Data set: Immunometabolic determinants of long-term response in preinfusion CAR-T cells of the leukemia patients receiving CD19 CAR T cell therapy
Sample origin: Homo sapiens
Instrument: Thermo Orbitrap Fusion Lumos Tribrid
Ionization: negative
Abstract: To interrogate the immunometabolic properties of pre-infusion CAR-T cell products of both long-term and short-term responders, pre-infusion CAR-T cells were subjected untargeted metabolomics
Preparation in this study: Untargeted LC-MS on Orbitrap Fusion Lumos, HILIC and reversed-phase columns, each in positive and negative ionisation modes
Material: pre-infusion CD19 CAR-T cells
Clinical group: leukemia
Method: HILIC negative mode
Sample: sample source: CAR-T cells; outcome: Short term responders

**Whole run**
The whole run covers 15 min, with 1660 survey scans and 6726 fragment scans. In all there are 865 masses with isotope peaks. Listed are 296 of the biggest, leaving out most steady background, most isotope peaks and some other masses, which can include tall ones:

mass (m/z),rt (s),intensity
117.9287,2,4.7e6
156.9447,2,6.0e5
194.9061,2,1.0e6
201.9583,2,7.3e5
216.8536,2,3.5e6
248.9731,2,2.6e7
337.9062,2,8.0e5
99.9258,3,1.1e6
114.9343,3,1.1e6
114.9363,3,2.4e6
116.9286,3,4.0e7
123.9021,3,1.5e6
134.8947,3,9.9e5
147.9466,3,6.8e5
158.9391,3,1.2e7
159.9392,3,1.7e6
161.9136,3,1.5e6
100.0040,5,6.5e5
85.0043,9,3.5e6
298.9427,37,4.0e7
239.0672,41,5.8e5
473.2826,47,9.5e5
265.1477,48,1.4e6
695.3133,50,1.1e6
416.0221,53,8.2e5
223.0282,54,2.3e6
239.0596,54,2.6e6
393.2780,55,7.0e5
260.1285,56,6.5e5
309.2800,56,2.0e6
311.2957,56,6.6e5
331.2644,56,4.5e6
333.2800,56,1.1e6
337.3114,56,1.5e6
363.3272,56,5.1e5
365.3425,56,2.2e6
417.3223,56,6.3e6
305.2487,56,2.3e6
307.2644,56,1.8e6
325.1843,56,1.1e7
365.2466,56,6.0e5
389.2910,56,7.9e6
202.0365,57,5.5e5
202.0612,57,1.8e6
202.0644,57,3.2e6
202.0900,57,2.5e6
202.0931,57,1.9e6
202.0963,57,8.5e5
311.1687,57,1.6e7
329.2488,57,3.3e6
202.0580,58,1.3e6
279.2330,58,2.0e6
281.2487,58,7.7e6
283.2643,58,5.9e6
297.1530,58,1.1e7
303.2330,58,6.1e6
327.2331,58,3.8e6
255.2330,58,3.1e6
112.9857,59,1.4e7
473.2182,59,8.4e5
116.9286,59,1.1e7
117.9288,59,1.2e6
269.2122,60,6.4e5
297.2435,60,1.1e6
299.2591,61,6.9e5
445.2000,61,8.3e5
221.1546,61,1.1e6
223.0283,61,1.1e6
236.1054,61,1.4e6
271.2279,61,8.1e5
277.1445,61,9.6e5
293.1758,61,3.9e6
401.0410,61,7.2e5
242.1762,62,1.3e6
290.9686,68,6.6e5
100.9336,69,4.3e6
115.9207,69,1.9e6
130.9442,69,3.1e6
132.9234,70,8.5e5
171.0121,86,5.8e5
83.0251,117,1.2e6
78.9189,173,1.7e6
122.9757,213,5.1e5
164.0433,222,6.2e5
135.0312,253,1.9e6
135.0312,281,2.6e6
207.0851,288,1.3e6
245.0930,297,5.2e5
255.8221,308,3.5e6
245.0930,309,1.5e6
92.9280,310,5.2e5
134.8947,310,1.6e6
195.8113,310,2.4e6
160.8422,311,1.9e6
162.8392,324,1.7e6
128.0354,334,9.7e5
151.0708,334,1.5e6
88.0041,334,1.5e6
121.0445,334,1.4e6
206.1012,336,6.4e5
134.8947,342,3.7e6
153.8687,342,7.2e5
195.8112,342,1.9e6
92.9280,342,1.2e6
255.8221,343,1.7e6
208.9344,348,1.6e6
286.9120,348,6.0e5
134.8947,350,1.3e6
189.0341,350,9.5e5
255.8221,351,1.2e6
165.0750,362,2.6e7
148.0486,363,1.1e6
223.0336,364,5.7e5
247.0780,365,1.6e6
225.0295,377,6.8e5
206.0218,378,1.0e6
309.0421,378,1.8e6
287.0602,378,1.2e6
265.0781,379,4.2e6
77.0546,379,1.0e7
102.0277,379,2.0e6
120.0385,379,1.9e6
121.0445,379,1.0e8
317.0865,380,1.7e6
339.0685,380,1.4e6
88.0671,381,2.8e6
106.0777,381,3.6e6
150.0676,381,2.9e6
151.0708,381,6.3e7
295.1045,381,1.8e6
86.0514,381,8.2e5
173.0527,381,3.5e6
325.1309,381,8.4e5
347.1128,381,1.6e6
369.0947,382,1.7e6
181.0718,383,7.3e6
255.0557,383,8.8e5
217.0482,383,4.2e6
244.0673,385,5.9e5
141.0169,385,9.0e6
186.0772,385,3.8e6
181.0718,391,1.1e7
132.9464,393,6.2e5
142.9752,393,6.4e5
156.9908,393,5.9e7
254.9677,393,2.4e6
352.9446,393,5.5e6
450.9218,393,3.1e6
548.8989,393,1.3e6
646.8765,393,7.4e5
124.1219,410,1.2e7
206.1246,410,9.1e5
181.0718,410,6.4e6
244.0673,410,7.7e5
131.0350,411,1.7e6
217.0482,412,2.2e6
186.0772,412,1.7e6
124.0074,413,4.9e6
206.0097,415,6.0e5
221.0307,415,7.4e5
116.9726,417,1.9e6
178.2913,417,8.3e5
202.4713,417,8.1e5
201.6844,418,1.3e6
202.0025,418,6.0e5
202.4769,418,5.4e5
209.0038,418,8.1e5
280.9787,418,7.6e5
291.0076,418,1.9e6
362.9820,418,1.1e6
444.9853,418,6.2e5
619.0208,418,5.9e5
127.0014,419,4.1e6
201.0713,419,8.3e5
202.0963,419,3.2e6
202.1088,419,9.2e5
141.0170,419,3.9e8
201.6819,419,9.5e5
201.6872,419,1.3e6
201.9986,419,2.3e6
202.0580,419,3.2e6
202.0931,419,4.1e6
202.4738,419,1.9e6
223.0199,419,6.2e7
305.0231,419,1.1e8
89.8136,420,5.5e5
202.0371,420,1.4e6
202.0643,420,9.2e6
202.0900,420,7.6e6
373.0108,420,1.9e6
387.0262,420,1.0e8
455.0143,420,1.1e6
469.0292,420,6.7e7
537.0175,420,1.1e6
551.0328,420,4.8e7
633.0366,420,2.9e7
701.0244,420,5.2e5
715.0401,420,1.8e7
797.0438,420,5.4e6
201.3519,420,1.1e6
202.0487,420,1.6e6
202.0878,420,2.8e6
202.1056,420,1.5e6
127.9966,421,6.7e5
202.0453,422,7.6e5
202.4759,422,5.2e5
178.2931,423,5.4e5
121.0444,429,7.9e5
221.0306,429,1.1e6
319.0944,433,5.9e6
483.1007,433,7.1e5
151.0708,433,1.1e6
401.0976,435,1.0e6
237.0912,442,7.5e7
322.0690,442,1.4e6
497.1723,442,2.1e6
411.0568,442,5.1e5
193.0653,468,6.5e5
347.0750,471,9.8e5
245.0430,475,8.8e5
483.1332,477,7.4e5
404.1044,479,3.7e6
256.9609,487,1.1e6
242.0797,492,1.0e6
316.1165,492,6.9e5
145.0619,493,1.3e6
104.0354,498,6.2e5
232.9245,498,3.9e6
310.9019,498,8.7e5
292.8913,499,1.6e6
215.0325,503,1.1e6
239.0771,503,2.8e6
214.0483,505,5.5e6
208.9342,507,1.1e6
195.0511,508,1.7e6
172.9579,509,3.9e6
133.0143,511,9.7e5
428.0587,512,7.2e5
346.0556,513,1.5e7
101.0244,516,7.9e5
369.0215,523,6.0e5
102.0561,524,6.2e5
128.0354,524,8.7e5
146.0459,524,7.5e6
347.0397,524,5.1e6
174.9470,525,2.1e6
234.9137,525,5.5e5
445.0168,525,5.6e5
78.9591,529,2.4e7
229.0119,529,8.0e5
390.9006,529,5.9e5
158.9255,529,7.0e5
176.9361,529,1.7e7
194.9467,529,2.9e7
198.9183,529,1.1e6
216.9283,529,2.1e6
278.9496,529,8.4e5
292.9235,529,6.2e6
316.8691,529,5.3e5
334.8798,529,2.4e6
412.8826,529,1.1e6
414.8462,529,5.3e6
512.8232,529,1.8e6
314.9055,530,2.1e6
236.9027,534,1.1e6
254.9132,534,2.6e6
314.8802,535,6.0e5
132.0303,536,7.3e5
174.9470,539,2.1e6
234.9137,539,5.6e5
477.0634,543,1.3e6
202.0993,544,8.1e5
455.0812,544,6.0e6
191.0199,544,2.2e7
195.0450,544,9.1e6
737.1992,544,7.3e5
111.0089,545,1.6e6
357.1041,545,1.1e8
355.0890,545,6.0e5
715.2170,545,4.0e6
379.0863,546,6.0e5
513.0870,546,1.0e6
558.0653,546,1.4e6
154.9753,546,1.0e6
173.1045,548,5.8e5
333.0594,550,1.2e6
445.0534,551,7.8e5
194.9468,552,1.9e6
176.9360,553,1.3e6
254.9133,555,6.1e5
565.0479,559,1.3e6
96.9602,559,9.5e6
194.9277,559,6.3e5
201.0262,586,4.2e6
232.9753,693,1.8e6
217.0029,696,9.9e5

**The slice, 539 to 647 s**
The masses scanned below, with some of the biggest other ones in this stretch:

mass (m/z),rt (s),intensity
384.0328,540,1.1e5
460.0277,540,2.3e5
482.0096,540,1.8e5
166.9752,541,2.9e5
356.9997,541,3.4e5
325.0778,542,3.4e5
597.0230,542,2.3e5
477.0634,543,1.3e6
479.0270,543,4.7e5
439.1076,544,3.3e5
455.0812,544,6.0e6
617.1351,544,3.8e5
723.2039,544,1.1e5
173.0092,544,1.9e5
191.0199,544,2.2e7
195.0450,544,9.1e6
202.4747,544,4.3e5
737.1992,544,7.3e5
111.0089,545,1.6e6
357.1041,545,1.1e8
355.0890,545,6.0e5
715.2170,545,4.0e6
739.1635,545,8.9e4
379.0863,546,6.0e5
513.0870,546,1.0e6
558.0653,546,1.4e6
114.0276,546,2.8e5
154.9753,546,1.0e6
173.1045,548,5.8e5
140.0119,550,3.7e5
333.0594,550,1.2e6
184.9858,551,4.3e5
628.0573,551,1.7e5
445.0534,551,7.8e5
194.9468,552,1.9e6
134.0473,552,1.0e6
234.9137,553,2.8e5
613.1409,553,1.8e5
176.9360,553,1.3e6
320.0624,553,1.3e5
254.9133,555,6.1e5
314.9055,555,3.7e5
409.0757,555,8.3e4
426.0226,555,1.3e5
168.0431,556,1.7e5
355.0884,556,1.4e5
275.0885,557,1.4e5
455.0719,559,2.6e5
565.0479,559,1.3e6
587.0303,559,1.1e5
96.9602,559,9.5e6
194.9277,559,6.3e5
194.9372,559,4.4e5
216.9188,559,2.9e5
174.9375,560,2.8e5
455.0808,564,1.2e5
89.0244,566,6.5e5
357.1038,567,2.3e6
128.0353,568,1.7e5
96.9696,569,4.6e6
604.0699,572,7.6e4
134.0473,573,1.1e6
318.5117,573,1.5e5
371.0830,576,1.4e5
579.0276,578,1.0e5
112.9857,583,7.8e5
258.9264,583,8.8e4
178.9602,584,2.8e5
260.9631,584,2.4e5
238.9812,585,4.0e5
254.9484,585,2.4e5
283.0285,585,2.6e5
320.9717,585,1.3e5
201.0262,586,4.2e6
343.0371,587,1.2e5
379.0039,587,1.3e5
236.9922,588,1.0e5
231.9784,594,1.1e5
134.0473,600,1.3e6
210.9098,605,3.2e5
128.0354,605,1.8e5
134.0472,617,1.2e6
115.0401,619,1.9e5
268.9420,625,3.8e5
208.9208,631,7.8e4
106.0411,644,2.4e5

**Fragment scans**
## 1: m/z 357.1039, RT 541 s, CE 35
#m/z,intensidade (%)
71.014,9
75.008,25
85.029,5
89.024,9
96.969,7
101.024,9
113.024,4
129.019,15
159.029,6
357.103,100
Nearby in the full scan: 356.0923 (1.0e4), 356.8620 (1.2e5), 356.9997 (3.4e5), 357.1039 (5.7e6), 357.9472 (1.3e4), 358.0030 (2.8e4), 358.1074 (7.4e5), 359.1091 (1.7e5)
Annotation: Neutral formula C12H22O12 ([M-H]-); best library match Lactobionic acid, SMILES O=C(O)C(O)C(O)C(OC1OC(CO)C(O)C(O)C1O)C(O)CO. Regioisomers cannot be ruled out by MS2. Belongs to Lipids and lipid-like molecules > Fatty Acyls.

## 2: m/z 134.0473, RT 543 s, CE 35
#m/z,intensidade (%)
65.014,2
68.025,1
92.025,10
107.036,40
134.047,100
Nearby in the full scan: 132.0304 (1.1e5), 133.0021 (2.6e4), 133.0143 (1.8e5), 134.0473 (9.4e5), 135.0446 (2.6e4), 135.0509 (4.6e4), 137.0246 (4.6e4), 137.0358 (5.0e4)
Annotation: C5H5N5, seen as [M-H]-; assigned to Adenine, Nc1nc[nH]c2ncnc1-2. Estimated probability 0.95.
Chance of each structure for C5H5N5 [M-H]-:
Adenine, Nc1nc[nH]c2ncnc1-2 0.95
not listed 0.05

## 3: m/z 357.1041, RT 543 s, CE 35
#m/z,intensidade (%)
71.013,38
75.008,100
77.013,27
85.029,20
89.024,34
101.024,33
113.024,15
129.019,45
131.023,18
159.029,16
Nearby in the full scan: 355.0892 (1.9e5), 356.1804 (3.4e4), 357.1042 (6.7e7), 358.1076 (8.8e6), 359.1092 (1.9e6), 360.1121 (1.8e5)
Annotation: Composition C12H21O12-; not identified further. Possibly formed in the source. Estimated probability 1.00.

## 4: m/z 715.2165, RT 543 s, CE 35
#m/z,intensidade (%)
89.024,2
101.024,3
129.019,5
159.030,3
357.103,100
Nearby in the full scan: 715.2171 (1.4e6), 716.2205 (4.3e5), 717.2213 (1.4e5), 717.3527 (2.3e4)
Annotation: Elutes with scan 1, and the two masses fit one molecule, C12H22O12, as [M-H]- there and [2M-H]- here. So this ion is probably C24H43O24-.

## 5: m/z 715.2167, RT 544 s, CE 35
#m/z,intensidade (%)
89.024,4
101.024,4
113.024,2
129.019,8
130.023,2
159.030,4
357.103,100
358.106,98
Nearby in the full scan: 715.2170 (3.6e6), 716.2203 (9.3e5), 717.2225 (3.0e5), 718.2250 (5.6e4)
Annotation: Elutes with scan 1, and together they fit one molecule, C12H22O12, as [M-H]- there and [2M-H]- here. So this ion is probably C24H43O24-.

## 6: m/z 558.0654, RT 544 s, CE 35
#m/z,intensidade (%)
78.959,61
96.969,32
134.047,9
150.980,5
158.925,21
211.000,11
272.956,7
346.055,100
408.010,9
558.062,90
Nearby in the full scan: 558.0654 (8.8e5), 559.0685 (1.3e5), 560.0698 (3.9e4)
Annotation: [M-H]- of C15H23N5O14P2: Adenosine 5'-diphosphoribose, Nc1ncnc2c1ncn2C1OC(COP(=O)(O)OP(=O)(O)OCC(O)C(O)C(O)C=O)C(O)C1O, or an isomer much like it. Estimated probability 0.96. Class: Purine nucleotides.

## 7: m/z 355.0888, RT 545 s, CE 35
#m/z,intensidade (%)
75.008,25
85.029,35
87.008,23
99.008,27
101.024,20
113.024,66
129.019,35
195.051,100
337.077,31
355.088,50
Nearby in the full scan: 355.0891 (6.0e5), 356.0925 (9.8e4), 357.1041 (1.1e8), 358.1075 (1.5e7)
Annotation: Likely formula C12H20O12 ([M-H]-, ion C12H19O12-). Estimated probability 0.95.

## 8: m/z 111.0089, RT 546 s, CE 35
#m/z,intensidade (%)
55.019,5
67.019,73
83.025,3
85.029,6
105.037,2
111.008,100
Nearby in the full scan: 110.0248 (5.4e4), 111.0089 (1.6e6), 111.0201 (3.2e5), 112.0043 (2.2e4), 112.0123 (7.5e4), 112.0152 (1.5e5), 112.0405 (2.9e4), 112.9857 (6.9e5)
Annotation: Composition C5H3O3-; not identified further. Possibly formed in the source. Estimated probability 1.00.

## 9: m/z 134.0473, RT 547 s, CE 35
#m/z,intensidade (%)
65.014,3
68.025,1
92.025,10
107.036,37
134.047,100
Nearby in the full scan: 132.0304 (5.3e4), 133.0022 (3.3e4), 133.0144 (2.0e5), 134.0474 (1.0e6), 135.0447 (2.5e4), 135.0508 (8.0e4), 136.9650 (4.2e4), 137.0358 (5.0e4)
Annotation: C5H5N5, seen as [M-H]-. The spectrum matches Adenine, Nc1ncnc2[nH]cnc12 (MSI level 2). (Organoheterocyclic compounds / Imidazopyrimidines)

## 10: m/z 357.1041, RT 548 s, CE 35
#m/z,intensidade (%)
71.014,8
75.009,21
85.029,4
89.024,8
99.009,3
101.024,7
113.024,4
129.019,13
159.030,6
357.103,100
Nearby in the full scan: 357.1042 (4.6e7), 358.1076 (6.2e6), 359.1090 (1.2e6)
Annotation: Putatively Lactobionic acid (C12H22O12, [M-H]-): O=C(O)C(O)C(O)C(OC1OC(CO)C(O)C(O)C1O)C(O)CO A positional isomer or stereoisomer could give the same spectrum. (Fatty Acyls)

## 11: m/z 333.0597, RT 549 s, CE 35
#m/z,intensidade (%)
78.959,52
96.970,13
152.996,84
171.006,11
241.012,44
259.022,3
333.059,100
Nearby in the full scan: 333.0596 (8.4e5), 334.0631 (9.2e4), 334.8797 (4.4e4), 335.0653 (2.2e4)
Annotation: Likely formula C9H19O11P ([M-H]-, ion C9H18O11P-). Estimated probability 1.00. Class: Glycerophospholipids.
Chance of each structure for C9H19O11P [M-H]-:
Glycerylphosphoinositol, O=P(O)(OCC(O)CO)OC1C(O)C(O)C(O)C(O)C1O 0.49
O=P(O)(OCC(O)CO)OC1OC(CO)C(O)C(O)C1O 0.07
O=P(O)(OC(CO)CO)OC1C(O)C(O)C(O)C(O)C1O (in silico) 0.03
not listed 0.41

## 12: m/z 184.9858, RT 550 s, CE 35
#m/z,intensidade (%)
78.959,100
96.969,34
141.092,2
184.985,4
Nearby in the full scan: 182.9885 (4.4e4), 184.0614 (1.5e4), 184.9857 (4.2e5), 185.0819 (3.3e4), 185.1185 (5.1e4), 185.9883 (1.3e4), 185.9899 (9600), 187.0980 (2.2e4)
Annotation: Composition C3H6O7P-; not identified further. Possibly formed in the source. Estimated probability 1.00.

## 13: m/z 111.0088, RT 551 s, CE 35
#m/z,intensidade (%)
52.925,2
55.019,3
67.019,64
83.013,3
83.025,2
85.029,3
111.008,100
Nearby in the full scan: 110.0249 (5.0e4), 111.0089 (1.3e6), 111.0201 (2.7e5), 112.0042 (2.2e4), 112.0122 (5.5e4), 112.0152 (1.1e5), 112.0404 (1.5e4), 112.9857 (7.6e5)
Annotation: Composition C5H3O3-; not identified further. Possibly formed in the source. Estimated probability 1.00.

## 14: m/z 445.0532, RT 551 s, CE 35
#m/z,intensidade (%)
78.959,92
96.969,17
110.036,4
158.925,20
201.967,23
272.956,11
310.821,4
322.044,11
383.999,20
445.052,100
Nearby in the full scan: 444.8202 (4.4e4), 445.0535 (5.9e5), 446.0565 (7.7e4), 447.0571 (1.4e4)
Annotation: Level 2: Cdp-ethanolamine | C11H20N4O11P2 | [M-H]- | NCCOP(=O)(O)OP(=O)(O)OCC1OC(n2ccc(N)nc2=O)C(O)C1O. Compound class: Nucleosides, nucleotides, and analogues / Pyrimidine nucleotides.

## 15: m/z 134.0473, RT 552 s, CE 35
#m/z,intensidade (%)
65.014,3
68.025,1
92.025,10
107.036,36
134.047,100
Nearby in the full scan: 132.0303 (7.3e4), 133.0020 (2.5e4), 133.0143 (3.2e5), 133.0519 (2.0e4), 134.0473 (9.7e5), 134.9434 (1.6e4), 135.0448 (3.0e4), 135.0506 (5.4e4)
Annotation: C5H5N5, seen as [M-H]-; assigned to Adenine, Nc1nc[nH]c2ncnc1-2. Estimated probability 0.95.
Chance of each structure for C5H5N5 [M-H]-:
Adenine, Nc1nc[nH]c2ncnc1-2 0.95
not listed 0.05

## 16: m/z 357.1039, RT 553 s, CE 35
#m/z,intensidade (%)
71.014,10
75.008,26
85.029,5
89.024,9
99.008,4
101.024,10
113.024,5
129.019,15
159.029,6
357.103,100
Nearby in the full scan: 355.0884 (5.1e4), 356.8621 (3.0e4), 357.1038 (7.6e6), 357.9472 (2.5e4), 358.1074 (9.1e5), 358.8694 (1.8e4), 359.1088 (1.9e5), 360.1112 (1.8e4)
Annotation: Level 2: Lactobionic acid | C12H22O12 | [M-H]- | O(C1OC(CO)C(O)C(O)C1O)C(C(O)CO)C(O)C(O)C(=O)O A positional isomer or stereoisomer could give the same spectrum. Belongs to Lipids and lipid-like molecules / Fatty Acyls.

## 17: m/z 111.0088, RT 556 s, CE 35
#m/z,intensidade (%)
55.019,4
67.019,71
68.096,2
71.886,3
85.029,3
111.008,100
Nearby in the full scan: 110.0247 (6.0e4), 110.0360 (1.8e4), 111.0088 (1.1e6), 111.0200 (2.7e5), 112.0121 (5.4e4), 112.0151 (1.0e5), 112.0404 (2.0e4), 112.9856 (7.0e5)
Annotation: Composition C5H3O3-; not identified further. Possibly formed in the source. Estimated probability 1.00.

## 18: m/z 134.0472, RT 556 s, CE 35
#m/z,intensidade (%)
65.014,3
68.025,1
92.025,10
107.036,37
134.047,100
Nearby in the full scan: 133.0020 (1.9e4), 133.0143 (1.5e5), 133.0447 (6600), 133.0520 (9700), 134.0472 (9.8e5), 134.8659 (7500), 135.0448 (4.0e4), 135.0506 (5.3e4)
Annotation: C5H5N5, seen as [M-H]-; assigned to Adenine, Nc1nc[nH]c2ncnc1-2. Estimated probability 0.95.
Chance of each structure for C5H5N5 [M-H]-:
Adenine, Nc1nc[nH]c2ncnc1-2 0.95
not listed 0.05

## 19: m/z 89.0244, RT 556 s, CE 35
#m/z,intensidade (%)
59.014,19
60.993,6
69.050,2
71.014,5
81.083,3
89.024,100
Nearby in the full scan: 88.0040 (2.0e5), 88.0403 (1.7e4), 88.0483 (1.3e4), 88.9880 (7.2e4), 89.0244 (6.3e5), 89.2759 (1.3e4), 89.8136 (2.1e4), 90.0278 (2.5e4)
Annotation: Composition C3H5O3-; not identified further. Estimated probability 0.98.

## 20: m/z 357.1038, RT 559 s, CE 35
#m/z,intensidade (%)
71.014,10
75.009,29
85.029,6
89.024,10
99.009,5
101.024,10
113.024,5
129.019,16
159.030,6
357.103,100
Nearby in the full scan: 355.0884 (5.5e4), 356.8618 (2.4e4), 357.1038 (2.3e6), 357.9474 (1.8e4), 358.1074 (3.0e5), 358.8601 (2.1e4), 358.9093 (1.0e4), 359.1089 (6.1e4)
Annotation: [M-H]-, C12H22O12, O=C(O)C(O)C(O)C(OC1OC(CO)C(O)C(O)C1O)C(O)CO, Lactobionic acid [level 2] Isomers are not excluded. Compound class: Fatty Acyls.

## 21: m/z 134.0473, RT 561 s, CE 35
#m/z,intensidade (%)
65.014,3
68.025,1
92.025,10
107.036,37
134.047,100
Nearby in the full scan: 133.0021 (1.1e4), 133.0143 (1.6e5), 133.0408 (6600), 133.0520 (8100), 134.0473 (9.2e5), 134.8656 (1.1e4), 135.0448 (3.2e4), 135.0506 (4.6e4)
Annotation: [M-H]- of Adenine (C5H5N5); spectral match. Nc1ncnc2[nH]cnc12. Class: Organoheterocyclic compounds > Imidazopyrimidines.

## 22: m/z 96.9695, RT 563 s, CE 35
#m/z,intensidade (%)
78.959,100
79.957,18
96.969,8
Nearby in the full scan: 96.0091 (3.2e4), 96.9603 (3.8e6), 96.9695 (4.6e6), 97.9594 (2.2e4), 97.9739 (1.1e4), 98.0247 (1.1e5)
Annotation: Composition H2O4P-; not identified further. Possibly formed in the source. Estimated probability 0.98.

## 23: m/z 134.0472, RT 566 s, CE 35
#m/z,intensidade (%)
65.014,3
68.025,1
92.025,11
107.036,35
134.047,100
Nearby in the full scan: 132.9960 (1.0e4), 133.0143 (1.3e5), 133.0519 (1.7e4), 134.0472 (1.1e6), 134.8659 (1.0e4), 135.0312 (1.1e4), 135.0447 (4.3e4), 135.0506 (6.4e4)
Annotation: C5H5N5, seen as [M-H]-; assigned to Adenine, Nc1nc[nH]c2ncnc1-2. Estimated probability 0.95.
Chance of each structure for C5H5N5 [M-H]-:
Adenine, Nc1nc[nH]c2ncnc1-2 0.95
not listed 0.05

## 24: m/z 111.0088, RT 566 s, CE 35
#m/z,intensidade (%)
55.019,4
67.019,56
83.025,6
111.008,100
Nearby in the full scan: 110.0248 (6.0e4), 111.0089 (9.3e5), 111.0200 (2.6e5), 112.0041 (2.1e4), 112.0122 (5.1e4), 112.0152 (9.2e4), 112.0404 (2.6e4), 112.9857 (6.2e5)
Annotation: Composition C5H3O3-; not identified further. Possibly formed in the source. Estimated probability 1.00.

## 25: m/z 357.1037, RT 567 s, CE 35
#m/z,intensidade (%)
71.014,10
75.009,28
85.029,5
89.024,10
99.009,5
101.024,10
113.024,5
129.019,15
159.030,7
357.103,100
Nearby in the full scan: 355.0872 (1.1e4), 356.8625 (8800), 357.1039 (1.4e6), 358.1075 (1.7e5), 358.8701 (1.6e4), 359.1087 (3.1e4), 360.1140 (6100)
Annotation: [M-H]-, C12H22O12, O=C(O)C(O)C(O)C(OC1OC(CO)C(O)C(O)C1O)C(O)CO, Lactobionic acid [level 2] No standard was run, so an isomer is possible. (Lipids and lipid-like molecules > Fatty Acyls)

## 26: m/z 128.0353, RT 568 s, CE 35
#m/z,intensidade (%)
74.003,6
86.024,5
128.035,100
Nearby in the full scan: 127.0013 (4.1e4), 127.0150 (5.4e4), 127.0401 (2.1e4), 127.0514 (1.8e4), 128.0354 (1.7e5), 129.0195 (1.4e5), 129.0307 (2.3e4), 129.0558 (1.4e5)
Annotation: Composition C5H6NO3-; not identified further. Estimated probability 0.95.

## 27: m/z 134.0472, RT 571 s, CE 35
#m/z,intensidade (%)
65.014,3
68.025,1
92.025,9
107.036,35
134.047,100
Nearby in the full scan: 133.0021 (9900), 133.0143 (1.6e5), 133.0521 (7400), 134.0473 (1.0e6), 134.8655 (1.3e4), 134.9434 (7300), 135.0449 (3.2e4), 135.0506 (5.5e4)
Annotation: C5H5N5, seen as [M-H]-; assigned to Adenine, Nc1nc[nH]c2ncnc1-2. Estimated probability 0.95.
Chance of each structure for C5H5N5 [M-H]-:
Adenine, Nc1nc[nH]c2ncnc1-2 0.95
not listed 0.05

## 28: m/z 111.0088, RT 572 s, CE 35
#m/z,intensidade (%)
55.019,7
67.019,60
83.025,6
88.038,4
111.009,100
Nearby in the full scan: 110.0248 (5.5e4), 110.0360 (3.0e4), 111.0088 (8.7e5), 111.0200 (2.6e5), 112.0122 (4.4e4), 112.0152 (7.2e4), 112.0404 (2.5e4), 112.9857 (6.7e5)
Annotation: Composition C5H3O3-; not identified further. Possibly formed in the source. Estimated probability 1.00.

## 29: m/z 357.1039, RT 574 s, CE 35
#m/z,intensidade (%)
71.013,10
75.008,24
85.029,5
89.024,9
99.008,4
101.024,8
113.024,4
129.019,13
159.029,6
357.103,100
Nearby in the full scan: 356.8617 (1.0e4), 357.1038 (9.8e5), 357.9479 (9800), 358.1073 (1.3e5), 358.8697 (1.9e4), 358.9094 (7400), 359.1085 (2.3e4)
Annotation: [M-H]-, C12H22O12, O=C(O)C(O)C(O)C(OC1OC(CO)C(O)C(O)C1O)C(O)CO, Lactobionic acid [level 2] No standard was run, so an isomer is possible. Belongs to Lipids and lipid-like molecules > Fatty Acyls.

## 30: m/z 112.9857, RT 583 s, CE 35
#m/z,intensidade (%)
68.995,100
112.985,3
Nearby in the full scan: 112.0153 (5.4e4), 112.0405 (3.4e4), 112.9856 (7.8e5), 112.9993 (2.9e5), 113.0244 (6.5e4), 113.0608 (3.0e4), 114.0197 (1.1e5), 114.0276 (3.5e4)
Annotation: Composition C2F3O2-; not identified further. Possibly formed in the source. Estimated probability 0.98.

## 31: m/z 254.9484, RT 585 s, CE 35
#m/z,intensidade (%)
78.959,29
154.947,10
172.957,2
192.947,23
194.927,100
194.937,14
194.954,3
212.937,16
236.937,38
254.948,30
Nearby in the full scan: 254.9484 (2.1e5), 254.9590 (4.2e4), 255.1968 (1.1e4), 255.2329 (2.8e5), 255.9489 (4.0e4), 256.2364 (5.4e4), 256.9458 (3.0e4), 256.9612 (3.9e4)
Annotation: Reads as inorganic or metal-containing ion. Estimated probability 0.80. The spectrum may be mixed.

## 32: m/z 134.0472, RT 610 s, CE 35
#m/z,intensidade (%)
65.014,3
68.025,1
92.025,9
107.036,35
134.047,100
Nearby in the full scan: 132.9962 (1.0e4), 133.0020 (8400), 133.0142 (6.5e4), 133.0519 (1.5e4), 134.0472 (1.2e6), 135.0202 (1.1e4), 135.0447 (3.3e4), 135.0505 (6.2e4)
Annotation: [M-H]- of Adenine (C5H5N5); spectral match. Nc1ncnc2[nH]cnc12 Stereochemistry is not determined. (Organoheterocyclic compounds > Imidazopyrimidines)

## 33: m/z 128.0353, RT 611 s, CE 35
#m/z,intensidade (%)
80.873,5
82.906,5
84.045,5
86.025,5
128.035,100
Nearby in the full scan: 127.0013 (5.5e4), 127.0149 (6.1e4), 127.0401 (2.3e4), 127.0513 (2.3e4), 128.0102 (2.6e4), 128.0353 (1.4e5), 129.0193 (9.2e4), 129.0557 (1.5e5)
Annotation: Composition C5H6NO3-; not identified further. Estimated probability 0.99.

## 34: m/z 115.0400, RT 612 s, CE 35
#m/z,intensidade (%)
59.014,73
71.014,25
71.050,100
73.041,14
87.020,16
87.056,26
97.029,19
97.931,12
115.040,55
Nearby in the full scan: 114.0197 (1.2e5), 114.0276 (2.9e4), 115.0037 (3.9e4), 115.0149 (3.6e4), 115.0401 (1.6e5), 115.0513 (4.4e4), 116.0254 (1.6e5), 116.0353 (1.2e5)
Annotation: Composition C5H7O3-; not identified further. Estimated probability 1.00.

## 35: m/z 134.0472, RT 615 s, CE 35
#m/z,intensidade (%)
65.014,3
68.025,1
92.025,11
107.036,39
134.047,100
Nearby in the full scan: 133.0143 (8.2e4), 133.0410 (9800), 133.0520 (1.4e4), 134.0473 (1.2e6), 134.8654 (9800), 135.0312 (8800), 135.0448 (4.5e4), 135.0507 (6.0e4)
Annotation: C5H5N5, seen as [M-H]-; assigned to Adenine, Nc1nc[nH]c2ncnc1-2. Estimated probability 0.95.
Chance of each structure for C5H5N5 [M-H]-:
Adenine, Nc1nc[nH]c2ncnc1-2 0.95
not listed 0.05

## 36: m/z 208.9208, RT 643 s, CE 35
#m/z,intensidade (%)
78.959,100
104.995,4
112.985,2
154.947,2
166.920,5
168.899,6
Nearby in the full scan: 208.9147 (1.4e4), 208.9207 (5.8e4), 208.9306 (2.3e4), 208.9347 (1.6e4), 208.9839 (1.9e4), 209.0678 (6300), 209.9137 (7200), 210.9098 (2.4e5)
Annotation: Reads as inorganic or metal-containing ion. Estimated probability 0.65. The spectrum may be mixed.

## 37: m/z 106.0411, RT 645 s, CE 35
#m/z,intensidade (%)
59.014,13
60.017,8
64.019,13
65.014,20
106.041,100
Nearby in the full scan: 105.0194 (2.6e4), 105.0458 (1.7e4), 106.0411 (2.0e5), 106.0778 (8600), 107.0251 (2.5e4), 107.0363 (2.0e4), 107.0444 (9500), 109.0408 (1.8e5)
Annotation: Composition C5H4N3-; not identified further. Possibly formed in the source. Estimated probability 1.00.

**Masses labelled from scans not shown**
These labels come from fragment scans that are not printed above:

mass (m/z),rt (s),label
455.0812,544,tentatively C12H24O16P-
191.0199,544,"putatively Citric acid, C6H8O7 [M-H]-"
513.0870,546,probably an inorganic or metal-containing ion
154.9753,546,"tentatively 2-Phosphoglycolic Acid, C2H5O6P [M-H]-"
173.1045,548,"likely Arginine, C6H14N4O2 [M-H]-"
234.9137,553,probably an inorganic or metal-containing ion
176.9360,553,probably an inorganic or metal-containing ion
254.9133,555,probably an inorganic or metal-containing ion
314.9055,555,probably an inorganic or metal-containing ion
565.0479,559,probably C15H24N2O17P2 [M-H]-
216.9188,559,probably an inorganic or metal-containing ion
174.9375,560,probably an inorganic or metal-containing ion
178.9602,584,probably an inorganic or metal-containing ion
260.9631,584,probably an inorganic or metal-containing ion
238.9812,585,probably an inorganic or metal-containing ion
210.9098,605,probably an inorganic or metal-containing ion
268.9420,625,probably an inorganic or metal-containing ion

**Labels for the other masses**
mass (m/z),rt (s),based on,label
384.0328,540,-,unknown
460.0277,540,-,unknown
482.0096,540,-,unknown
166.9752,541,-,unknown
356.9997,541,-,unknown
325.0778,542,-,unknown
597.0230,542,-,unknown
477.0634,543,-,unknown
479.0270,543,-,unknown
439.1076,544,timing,probably [M-H+CH3COONa]- of the molecule that gives 357.1041 (putatively Lactobionic acid or an isomer)
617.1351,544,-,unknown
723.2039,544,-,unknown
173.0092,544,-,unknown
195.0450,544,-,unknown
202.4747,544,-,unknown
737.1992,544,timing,probably [2M+Na-2H]- of the molecule that gives 357.1041 (putatively Lactobionic acid or an isomer)
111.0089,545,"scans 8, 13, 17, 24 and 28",C5H3O3-
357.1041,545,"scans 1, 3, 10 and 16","putatively Lactobionic acid or an isomer, C12H22O12 [M-H]-"
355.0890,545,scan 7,probably C12H20O12 [M-H]-
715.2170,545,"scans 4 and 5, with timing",probably [2M-H]- of the molecule that gives 357.1041 (putatively Lactobionic acid or an isomer)
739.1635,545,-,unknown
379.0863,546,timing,probably [M+Na-2H]- of the molecule that gives 357.1041 (putatively Lactobionic acid or an isomer)
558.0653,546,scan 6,"Adenosine 5'-diphosphoribose or an isomer, C15H23N5O14P2 [M-H]-"
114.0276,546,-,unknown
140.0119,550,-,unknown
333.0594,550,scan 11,probably C9H19O11P [M-H]-
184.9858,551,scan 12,C3H6O7P-
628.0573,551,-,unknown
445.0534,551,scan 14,"putatively Cdp-ethanolamine, C11H20N4O11P2 [M-H]-"
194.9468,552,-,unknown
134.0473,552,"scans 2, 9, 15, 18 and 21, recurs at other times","Adenine, C5H5N5 [M-H]- (perhaps background, or a peak's tail)"
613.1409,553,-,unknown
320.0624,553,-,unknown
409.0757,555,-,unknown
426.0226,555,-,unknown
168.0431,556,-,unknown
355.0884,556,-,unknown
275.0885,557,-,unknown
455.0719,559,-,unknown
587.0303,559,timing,probably [M+Na-2H]- of the molecule that gives 565.0479 (C15H24N2O17P2)
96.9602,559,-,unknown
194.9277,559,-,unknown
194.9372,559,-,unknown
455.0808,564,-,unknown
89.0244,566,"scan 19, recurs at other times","C3H5O3- (perhaps background, or a peak's tail)"
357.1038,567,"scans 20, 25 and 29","putatively Lactobionic acid or an isomer, C12H22O12 [M-H]-"
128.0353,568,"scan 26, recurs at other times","C5H6NO3- (perhaps background, or a peak's tail)"
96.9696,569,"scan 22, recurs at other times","probably H2O4P- (perhaps background, or a peak's tail)"
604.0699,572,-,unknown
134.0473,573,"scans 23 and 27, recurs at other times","Adenine, C5H5N5 [M-H]- (perhaps background, or a peak's tail)"
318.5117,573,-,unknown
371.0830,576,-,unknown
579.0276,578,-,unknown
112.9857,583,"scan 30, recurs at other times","probably C2F3O2- (perhaps background, or a peak's tail)"
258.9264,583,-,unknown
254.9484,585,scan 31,probably an inorganic or metal-containing ion
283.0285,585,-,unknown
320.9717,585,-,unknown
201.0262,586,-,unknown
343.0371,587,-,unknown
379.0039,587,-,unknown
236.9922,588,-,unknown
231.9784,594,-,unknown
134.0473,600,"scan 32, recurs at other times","putatively Adenine, C5H5N5 [M-H]- (perhaps background, or a peak's tail)"
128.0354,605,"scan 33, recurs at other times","C5H6NO3- (perhaps background, or a peak's tail)"
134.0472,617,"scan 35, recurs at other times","Adenine, C5H5N5 [M-H]- (perhaps background, or a peak's tail)"
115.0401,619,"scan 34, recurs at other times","C5H7O3- (perhaps background, or a peak's tail)"
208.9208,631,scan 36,probably an inorganic or metal-containing ion
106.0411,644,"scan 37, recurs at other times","C5H4N3- (perhaps background, or a peak's tail)"

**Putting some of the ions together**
- At 545 s, 5 masses probably come from one molecule, putatively Lactobionic acid or an isomer (C12H22O12): 357.1041 [M-H]-, 379.0863 [M+Na-2H]-, 439.1076 [M-H+CH3COONa]-, 715.2170 [2M-H]- and 737.1992 [2M+Na-2H]-.
- At 559 s, 2 masses probably come from one molecule, C15H24N2O17P2: 565.0479 [M-H]- and 587.0303 [M+Na-2H]-.